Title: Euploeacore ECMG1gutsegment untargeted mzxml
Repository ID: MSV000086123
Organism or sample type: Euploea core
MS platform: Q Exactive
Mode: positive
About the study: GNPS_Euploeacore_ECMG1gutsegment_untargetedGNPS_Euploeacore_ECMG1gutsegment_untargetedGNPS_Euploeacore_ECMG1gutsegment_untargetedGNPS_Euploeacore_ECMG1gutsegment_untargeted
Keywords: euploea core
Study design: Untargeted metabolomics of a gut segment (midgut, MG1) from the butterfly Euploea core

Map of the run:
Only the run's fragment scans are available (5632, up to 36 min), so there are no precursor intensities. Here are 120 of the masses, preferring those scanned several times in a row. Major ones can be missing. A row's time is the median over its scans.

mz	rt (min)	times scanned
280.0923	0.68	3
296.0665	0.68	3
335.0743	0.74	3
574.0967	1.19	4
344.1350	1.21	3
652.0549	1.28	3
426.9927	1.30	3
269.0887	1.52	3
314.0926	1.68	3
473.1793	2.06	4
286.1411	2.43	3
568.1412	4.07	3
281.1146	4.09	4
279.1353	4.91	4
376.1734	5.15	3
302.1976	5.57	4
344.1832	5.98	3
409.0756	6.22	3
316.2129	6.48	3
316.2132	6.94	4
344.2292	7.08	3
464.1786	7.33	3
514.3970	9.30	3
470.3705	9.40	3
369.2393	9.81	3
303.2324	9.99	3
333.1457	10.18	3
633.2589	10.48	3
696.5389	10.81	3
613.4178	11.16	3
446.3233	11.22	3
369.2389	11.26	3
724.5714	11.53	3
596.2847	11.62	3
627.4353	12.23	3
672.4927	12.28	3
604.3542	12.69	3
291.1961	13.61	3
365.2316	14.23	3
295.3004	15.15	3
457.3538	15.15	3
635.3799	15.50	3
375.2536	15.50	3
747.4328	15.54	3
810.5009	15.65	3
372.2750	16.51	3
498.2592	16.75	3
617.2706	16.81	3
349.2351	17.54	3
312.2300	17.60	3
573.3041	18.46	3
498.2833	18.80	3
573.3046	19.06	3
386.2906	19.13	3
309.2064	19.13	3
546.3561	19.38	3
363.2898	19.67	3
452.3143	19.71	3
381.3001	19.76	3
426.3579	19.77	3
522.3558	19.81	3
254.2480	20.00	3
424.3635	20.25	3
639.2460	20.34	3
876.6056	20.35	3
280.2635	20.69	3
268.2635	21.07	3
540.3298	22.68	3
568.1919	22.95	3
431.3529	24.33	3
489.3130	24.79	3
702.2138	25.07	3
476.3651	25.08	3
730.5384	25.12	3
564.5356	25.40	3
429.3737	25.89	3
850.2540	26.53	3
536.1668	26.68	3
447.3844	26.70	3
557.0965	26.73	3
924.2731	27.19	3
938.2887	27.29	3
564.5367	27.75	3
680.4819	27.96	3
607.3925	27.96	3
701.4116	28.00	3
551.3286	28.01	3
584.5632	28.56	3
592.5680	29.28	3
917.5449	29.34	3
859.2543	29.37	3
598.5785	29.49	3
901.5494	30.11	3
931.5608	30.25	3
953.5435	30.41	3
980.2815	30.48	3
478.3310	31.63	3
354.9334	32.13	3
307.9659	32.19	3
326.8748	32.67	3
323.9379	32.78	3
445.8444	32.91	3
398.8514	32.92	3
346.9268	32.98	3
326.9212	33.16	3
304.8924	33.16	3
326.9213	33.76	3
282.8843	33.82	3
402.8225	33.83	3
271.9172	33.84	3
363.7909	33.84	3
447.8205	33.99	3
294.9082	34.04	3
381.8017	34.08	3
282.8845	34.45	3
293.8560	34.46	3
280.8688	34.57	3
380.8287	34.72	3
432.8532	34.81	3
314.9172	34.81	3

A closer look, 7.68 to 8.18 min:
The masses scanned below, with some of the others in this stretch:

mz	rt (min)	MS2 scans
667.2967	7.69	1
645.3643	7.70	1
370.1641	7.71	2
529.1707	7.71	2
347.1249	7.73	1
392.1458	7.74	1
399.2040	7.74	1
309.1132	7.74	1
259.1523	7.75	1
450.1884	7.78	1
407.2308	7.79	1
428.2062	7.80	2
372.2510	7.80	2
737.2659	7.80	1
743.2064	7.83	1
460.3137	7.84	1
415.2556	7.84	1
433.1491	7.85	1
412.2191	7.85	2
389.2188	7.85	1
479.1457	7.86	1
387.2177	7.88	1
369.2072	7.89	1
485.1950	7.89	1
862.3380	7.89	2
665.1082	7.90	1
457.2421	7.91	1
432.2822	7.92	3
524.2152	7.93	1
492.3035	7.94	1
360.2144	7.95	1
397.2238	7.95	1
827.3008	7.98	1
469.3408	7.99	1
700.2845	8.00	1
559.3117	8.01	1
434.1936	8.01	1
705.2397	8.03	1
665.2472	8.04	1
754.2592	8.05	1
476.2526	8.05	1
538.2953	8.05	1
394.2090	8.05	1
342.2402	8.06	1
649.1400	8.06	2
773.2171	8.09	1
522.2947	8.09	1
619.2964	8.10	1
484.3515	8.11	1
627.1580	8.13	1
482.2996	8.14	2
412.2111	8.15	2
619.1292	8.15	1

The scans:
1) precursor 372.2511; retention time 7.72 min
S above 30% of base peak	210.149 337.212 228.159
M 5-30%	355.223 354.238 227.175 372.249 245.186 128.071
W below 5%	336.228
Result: Assigned product ions: 337.212 C18H29N2O4+, 228.159 C12H22NO3+, 210.149 C12H20NO2+. C18H34N3O5+; most likely C18H33N3O5 as [M+H]+. No structure assigned. Estimated probability 0.79.

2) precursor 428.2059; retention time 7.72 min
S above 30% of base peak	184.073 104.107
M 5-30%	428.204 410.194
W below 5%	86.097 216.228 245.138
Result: Fragment formulas: 410.194 C17H33NO8P+, 184.073 C5H15NO4P+, 104.107 C5H14NO+. Probably LPC 9:1;O2, C17H34NO9P, as [M+H]+. Estimated probability 0.77.

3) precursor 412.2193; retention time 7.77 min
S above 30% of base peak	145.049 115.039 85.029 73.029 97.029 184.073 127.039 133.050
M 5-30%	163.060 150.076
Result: Assigned ions: 145.049 C6H9O4+, 127.039 C6H7O3+, 115.039 C5H7O3+, 97.029 C5H5O2+, 85.029 C4H5O2+, 73.029 C3H5O2+. Precursor ion composition C17H34NO10+; no structure assigned.

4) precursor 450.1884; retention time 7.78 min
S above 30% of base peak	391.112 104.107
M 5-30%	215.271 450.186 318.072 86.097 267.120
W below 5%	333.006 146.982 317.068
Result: Elutes with scan 2, and together they fit one molecule, C17H34NO9P, as [M+H]+ there and [M+Na]+ here. Assigned product ions: 391.112 C14H25NaO9P+, 318.072 C10H18NNaO7P+, 104.107 C5H14NO+, 86.097 C5H12N+. A weak lead: LPC 9:1;O2, C17H34NO9P, [M+Na]+. Estimated probability 0.52.

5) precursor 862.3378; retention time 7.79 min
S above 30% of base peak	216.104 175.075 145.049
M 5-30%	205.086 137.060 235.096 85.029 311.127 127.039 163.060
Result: Assigned ions: 235.096 C13H15O4+, 205.086 C12H13O3+, 175.075 C11H11O2+, 145.049 C6H9O4+, 137.060 C8H9O2+, 85.029 C4H5O2+. Tentative composition C38H56NO21+. Estimated probability 0.58.
Possible structures for C38H52O21 [M+NH4]+ (probability):
- COc1cc(C2OCC3C(c4ccc(OC5OC(COC6OC(CO)C(O)C(O)C6O)C(O)C(O)C5OC5OC(CO)C(O)C(O)C5O)c(OC)c4)OCC23)ccc1O (20%)
- none of these (80%)

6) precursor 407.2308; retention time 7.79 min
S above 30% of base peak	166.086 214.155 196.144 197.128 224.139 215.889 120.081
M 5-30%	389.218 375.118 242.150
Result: Small ions: 120.081 C8H10N+.

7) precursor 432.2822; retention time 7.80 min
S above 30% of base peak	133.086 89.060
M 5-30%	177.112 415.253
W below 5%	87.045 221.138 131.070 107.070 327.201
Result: Fragments: 177.112 C8H17O4+, 133.086 C6H13O3+, 89.060 C4H9O2+. [M+NH4]+ of C18H38O10, probably Nonaethylene glycol, OCCOCCOCCOCCOCCOCCOCCOCCOCCO. Estimated probability 0.88.
Possible structures for C18H38O10 [M+NH4]+ (probability):
- Nonaethylene glycol, OCCOCCOCCOCCOCCOCCOCCOCCOCCO (88%)
- none of these (12%)

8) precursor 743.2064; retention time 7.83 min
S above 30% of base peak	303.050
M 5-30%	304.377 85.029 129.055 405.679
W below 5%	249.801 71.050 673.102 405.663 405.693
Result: Assigned ions: 303.050 C15H11O7+, 85.029 C4H5O2+. Composition C32H39O20+; not identified further. Estimated probability 0.97. Class: Flavonoids.

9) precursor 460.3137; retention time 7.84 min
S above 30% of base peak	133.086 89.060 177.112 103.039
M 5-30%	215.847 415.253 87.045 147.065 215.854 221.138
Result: Fragment formulas: 177.112 C8H17O4+, 133.086 C6H13O3+, 103.039 C4H7O3+, 89.060 C4H9O2+. [M+NH4]+ of C20H42O10; best candidate, uncertain: PEG-10EO, CCOCCOCCOCCOCCOCCOCCOCCOCCOCCO. Estimated probability 0.52. Class: Organooxygen compounds.
Possible structures for C20H42O10 [M+NH4]+ (probability):
- PEG-10EO, CCOCCOCCOCCOCCOCCOCCOCCOCCOCCO (52%)
- none of these (48%)

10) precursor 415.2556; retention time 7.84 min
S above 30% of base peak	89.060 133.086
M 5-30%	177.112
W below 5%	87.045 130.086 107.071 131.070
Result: Comes out with scan 7, and together they fit one molecule, C18H38O10, as [M+NH4]+ there and [M+H]+ here. Assigned ions: 177.112 C8H17O4+, 133.086 C6H13O3+, 89.060 C4H9O2+. Nonaethylene glycol, OCCOCCOCCOCCOCCOCCOCCOCCOCCO; C18H38O10, [M+H]+. No standard was run. Estimated probability 0.92. Class: Organooxygen compounds.
Possible structures for C18H38O10 [M+H]+ (probability):
- Nonaethylene glycol, OCCOCCOCCOCCOCCOCCOCCOCCOCCO (92%)
- none of these (8%)

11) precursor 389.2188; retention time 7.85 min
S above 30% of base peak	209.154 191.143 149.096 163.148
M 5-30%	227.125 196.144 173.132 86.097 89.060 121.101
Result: Small ions: 173.132 C13H17+, 163.148 C12H19+, 121.101 C9H13+, 89.060 C4H9O2+, 86.097 C5H12N+. Candidate ion formulas, none certain: C20H29N4O4+, score 0.28.

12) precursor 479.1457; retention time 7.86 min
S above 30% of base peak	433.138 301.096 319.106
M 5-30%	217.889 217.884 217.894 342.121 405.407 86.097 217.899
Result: Candidate ion formulas, none certain: C25H23N2O8+, score 0.59. If right, neutral C25H22N2O8, [M+H]+. Under C25H23N2O8+: peaks explained: 433.138 C24H21N2O6+, 86.097 C5H12N+.

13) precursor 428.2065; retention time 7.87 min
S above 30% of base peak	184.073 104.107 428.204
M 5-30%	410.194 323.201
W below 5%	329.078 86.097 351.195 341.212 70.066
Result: Probably LPC 9:1;O2, C17H34NO9P, as [M+H]+. Estimated probability 0.76.

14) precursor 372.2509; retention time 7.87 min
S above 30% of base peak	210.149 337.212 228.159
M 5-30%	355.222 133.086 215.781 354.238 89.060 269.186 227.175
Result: Fragments: 355.222 C18H31N2O5+, 354.238 C18H32N3O4+, 337.212 C18H29N2O4+, 269.186 C14H25N2O3+, 228.159 C12H22NO3+, 210.149 C12H20NO2+. Tentative composition C18H34N3O5+. Estimated probability 0.75.

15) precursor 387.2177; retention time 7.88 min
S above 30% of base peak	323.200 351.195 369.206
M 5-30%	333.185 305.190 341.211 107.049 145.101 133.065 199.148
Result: Fragments: 369.206 C23H29O4+, 351.195 C23H27O3+, 341.211 C22H29O3+, 333.185 C23H25O2+, 323.200 C22H27O2+, 305.190 C22H25O+. Composition C23H31O5+; not identified further. Estimated probability 0.99. Class: Steroids and steroid derivatives.

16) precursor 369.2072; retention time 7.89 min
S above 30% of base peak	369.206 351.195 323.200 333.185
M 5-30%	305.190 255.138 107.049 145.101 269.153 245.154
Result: Peaks explained: 351.195 C23H27O3+, 333.185 C23H25O2+, 323.200 C22H27O2+, 305.190 C22H25O+. Composition C23H29O4+; not identified further. Estimated probability 0.98.

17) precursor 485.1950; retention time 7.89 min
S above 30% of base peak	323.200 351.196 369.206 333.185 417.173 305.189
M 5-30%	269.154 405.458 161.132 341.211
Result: Small ions: 161.132 C12H17+.

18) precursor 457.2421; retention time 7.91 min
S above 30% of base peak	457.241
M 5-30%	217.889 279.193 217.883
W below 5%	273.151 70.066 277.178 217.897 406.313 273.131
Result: Mass differences fit C6H12O6 to 277.178. Small ions: 70.066 C4H8N+.

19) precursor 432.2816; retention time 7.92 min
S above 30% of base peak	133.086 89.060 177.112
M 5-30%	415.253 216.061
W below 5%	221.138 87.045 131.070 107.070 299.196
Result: Assigned ions: 415.253 C18H39O10+, 221.138 C10H21O5+, 177.112 C8H17O4+, 133.086 C6H13O3+, 89.060 C4H9O2+. [M+NH4]+ of C18H38O10, probably Nonaethylene glycol, OCCOCCOCCOCCOCCOCCOCCOCCOCCO. Estimated probability 0.88.
Possible structures for C18H38O10 [M+NH4]+ (probability):
- Nonaethylene glycol, OCCOCCOCCOCCOCCOCCOCCOCCOCCO (88%)
- none of these (12%)

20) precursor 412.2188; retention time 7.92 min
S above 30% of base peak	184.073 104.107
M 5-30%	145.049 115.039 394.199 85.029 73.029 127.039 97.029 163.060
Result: Small ions: 115.039 C5H7O3+, 104.107 C5H14NO+, 97.029 C5H5O2+, 85.029 C4H5O2+, 73.029 C3H5O2+.

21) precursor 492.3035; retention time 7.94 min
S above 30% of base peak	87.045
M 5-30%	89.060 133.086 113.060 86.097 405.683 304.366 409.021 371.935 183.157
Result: Small ions: 113.060 C6H9O2+, 89.060 C4H9O2+, 87.045 C4H7O2+, 86.097 C5H12N+.

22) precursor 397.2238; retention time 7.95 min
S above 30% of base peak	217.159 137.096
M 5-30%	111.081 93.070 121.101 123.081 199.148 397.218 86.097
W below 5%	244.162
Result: Small ions: 123.081 C8H11O+, 121.101 C9H13+, 111.081 C7H11O+, 93.070 C7H9+, 86.097 C5H12N+. Candidate ion formulas, none certain: C22H29N4O3+, score 0.44; C21H33O7+, score 0.23.

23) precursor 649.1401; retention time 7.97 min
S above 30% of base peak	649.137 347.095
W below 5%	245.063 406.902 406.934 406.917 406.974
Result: Tentative composition C27H30NaO17+. Estimated probability 0.54.

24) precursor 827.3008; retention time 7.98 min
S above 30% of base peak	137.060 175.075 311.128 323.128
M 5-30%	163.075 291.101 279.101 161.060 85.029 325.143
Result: Small ions: 85.029 C4H5O2+.

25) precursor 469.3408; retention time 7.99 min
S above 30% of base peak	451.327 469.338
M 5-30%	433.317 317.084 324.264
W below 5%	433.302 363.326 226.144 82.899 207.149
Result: Peaks explained: 451.327 C24H43N4O4+, 433.317 C24H41N4O3+, 324.264 C18H34N3O2+. Tentative composition C24H45N4O5+. Estimated probability 0.57.

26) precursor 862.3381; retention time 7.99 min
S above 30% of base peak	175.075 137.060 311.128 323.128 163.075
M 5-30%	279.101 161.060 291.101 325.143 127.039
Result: Small ions: 127.039 C6H7O3+.

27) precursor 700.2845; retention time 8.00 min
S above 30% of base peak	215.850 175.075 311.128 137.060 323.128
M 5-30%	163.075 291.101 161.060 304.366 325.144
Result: Fragments: 323.128 C20H19O4+, 311.128 C19H19O4+, 291.101 C19H15O3+, 175.075 C11H11O2+, 163.075 C10H11O2+, 137.060 C8H9O2+. Tentative composition C32H46NO16+. Estimated probability 0.68. Class: Lignan glycosides.

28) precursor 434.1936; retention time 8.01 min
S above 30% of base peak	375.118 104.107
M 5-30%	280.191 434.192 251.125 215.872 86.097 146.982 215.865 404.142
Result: C17H34NNaO8P+; most likely C17H34NO8P as [M+Na]+. No structure assigned. Estimated probability 0.91. Class: Glycerophospholipids.

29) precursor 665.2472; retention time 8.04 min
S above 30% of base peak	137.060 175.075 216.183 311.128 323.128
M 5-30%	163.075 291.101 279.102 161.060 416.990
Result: Fragments: 311.128 C19H19O4+, 175.075 C11H11O2+, 137.060 C8H9O2+. Tentatively COc1cc(C2Oc3c(OC)cc(C=CCOC4OC(CO)C(O)C(O)C4O)cc3C2CO)ccc1OC1OC(CO)C(O)C(O)C1O or a related isomer (C32H42O16, [M+H-H2O]+). Estimated probability 0.52. Class: 2-arylbenzofuran flavonoids.

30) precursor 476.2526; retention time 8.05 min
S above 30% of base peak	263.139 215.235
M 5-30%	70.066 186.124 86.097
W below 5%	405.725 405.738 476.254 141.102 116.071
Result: Small ions: 86.097 C5H12N+, 70.066 C4H8N+.

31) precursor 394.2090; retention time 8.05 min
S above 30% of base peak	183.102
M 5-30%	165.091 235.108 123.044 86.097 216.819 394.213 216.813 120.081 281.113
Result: Small ions: 120.081 C8H10N+, 86.097 C5H12N+.

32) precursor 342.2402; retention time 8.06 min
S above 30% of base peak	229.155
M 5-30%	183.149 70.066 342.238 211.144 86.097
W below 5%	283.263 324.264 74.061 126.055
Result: Fragment formulas: 229.155 C11H21N2O3+, 183.149 C10H19N2O+. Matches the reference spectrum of diprotin A. Formula C17H31N3O4, ion [M+H]+, structure CC(CC)C(NC(=O)C1CCCN1C(=O)C(N)C(C)CC)C(=O)O. A positional isomer or stereoisomer could give the same spectrum.

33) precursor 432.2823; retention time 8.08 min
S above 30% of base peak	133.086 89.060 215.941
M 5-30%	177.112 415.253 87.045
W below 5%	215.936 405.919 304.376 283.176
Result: [M+NH4]+ of C18H38O10, probably Nonaethylene glycol, OCCOCCOCCOCCOCCOCCOCCOCCOCCO. Estimated probability 0.84. Class: Organooxygen compounds.
Possible structures for C18H38O10 [M+NH4]+ (probability):
- Nonaethylene glycol, OCCOCCOCCOCCOCCOCCOCCOCCOCCO (84%)
- none of these (16%)

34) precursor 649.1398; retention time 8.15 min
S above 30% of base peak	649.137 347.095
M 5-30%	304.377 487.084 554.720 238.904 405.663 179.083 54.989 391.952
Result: Fragments: 487.084 C21H20NaO12+, 347.095 C12H20NaO10+. Tentative composition C27H30NaO17+.

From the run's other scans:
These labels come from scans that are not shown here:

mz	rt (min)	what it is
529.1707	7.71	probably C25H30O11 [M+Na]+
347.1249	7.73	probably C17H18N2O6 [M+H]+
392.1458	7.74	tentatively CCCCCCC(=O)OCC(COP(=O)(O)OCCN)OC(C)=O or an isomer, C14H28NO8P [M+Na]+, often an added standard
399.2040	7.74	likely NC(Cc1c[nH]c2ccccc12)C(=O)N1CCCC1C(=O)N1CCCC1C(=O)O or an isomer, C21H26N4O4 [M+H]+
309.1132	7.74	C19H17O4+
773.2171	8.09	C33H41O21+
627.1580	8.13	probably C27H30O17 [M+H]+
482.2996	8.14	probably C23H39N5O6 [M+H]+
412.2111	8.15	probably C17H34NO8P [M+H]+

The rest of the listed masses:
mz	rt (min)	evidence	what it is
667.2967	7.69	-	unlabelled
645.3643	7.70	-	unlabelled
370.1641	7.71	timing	probably [M+H]+ of the molecule that gives 392.1458 (tentatively CCCCCCC(=O)OCC(COP(=O)(O)OCCN)OC(C)=O or an isomer), often an added standard
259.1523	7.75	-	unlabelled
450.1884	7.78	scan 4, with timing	probably [M+Na]+ of the molecule that gives 428.2062 (likely LPC 9:1;O2)
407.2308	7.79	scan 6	unlabelled
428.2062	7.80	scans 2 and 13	likely LPC 9:1;O2, C17H34NO9P [M+H]+
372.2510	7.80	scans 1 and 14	probably C18H33N3O5 [M+H]+
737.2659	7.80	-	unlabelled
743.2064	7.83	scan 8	C32H39O20+
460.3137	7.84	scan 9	tentatively PEG-10EO, C20H42O10 [M+NH4]+, usually a lab contaminant
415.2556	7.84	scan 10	Nonaethylene glycol, C18H38O10 [M+H]+, usually a lab contaminant
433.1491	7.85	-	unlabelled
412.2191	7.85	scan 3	C17H34NO10+
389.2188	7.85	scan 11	unlabelled
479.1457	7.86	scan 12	unlabelled
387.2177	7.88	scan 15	C23H31O5+
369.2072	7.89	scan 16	C23H29O4+
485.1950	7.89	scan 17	unlabelled
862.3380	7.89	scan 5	tentatively C38H56NO21+
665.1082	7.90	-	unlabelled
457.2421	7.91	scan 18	unlabelled
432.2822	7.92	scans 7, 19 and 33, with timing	probably [M+NH4]+ of the molecule that gives 415.2556 (Nonaethylene glycol), usually a lab contaminant
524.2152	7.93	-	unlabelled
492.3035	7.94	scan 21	unlabelled
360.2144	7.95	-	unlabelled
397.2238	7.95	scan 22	unlabelled
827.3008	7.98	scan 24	unlabelled
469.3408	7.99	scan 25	tentatively C24H45N4O5+
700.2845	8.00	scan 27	tentatively C32H46NO16+
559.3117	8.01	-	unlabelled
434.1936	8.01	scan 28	probably C17H34NO8P [M+Na]+
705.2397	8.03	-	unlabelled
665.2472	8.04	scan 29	tentatively COc1cc(C2Oc3c(OC)cc(C=CCOC4OC(CO)C(O)C(O)C4O)cc3C2CO)ccc1OC1OC(CO)C(O)C(O)C1O or an isomer, C32H42O16 [M+H-H2O]+
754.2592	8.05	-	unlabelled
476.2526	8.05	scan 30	unlabelled
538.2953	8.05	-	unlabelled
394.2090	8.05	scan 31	unlabelled
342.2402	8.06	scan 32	putatively diprotin A or an isomer, C17H31N3O4 [M+H]+
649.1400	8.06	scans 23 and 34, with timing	probably [M+Na]+ of the molecule that gives 627.1580 (C27H30O17)
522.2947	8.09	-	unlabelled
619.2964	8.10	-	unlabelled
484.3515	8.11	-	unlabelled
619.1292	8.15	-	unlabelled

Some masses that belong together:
- At 7.74 min, 2 masses probably come from one molecule, tentatively CCCCCCC(=O)OCC(COP(=O)(O)OCCN)OC(C)=O or an isomer (C14H28NO8P), often an added standard: 392.1458 [M+Na]+ and 370.1641 [M+H]+.
- At 7.80 min, 2 masses probably come from one molecule, likely LPC 9:1;O2 (C17H34NO9P): 428.2062 [M+H]+ and 450.1884 [M+Na]+.
- At 7.84 min, 2 masses probably come from one molecule, Nonaethylene glycol (C18H38O10), usually a lab contaminant: 415.2556 [M+H]+ and 432.2822 [M+NH4]+.
- At 8.13 min, 2 masses probably come from one molecule, C27H30O17: 627.1580 [M+H]+ and 649.1400 [M+Na]+.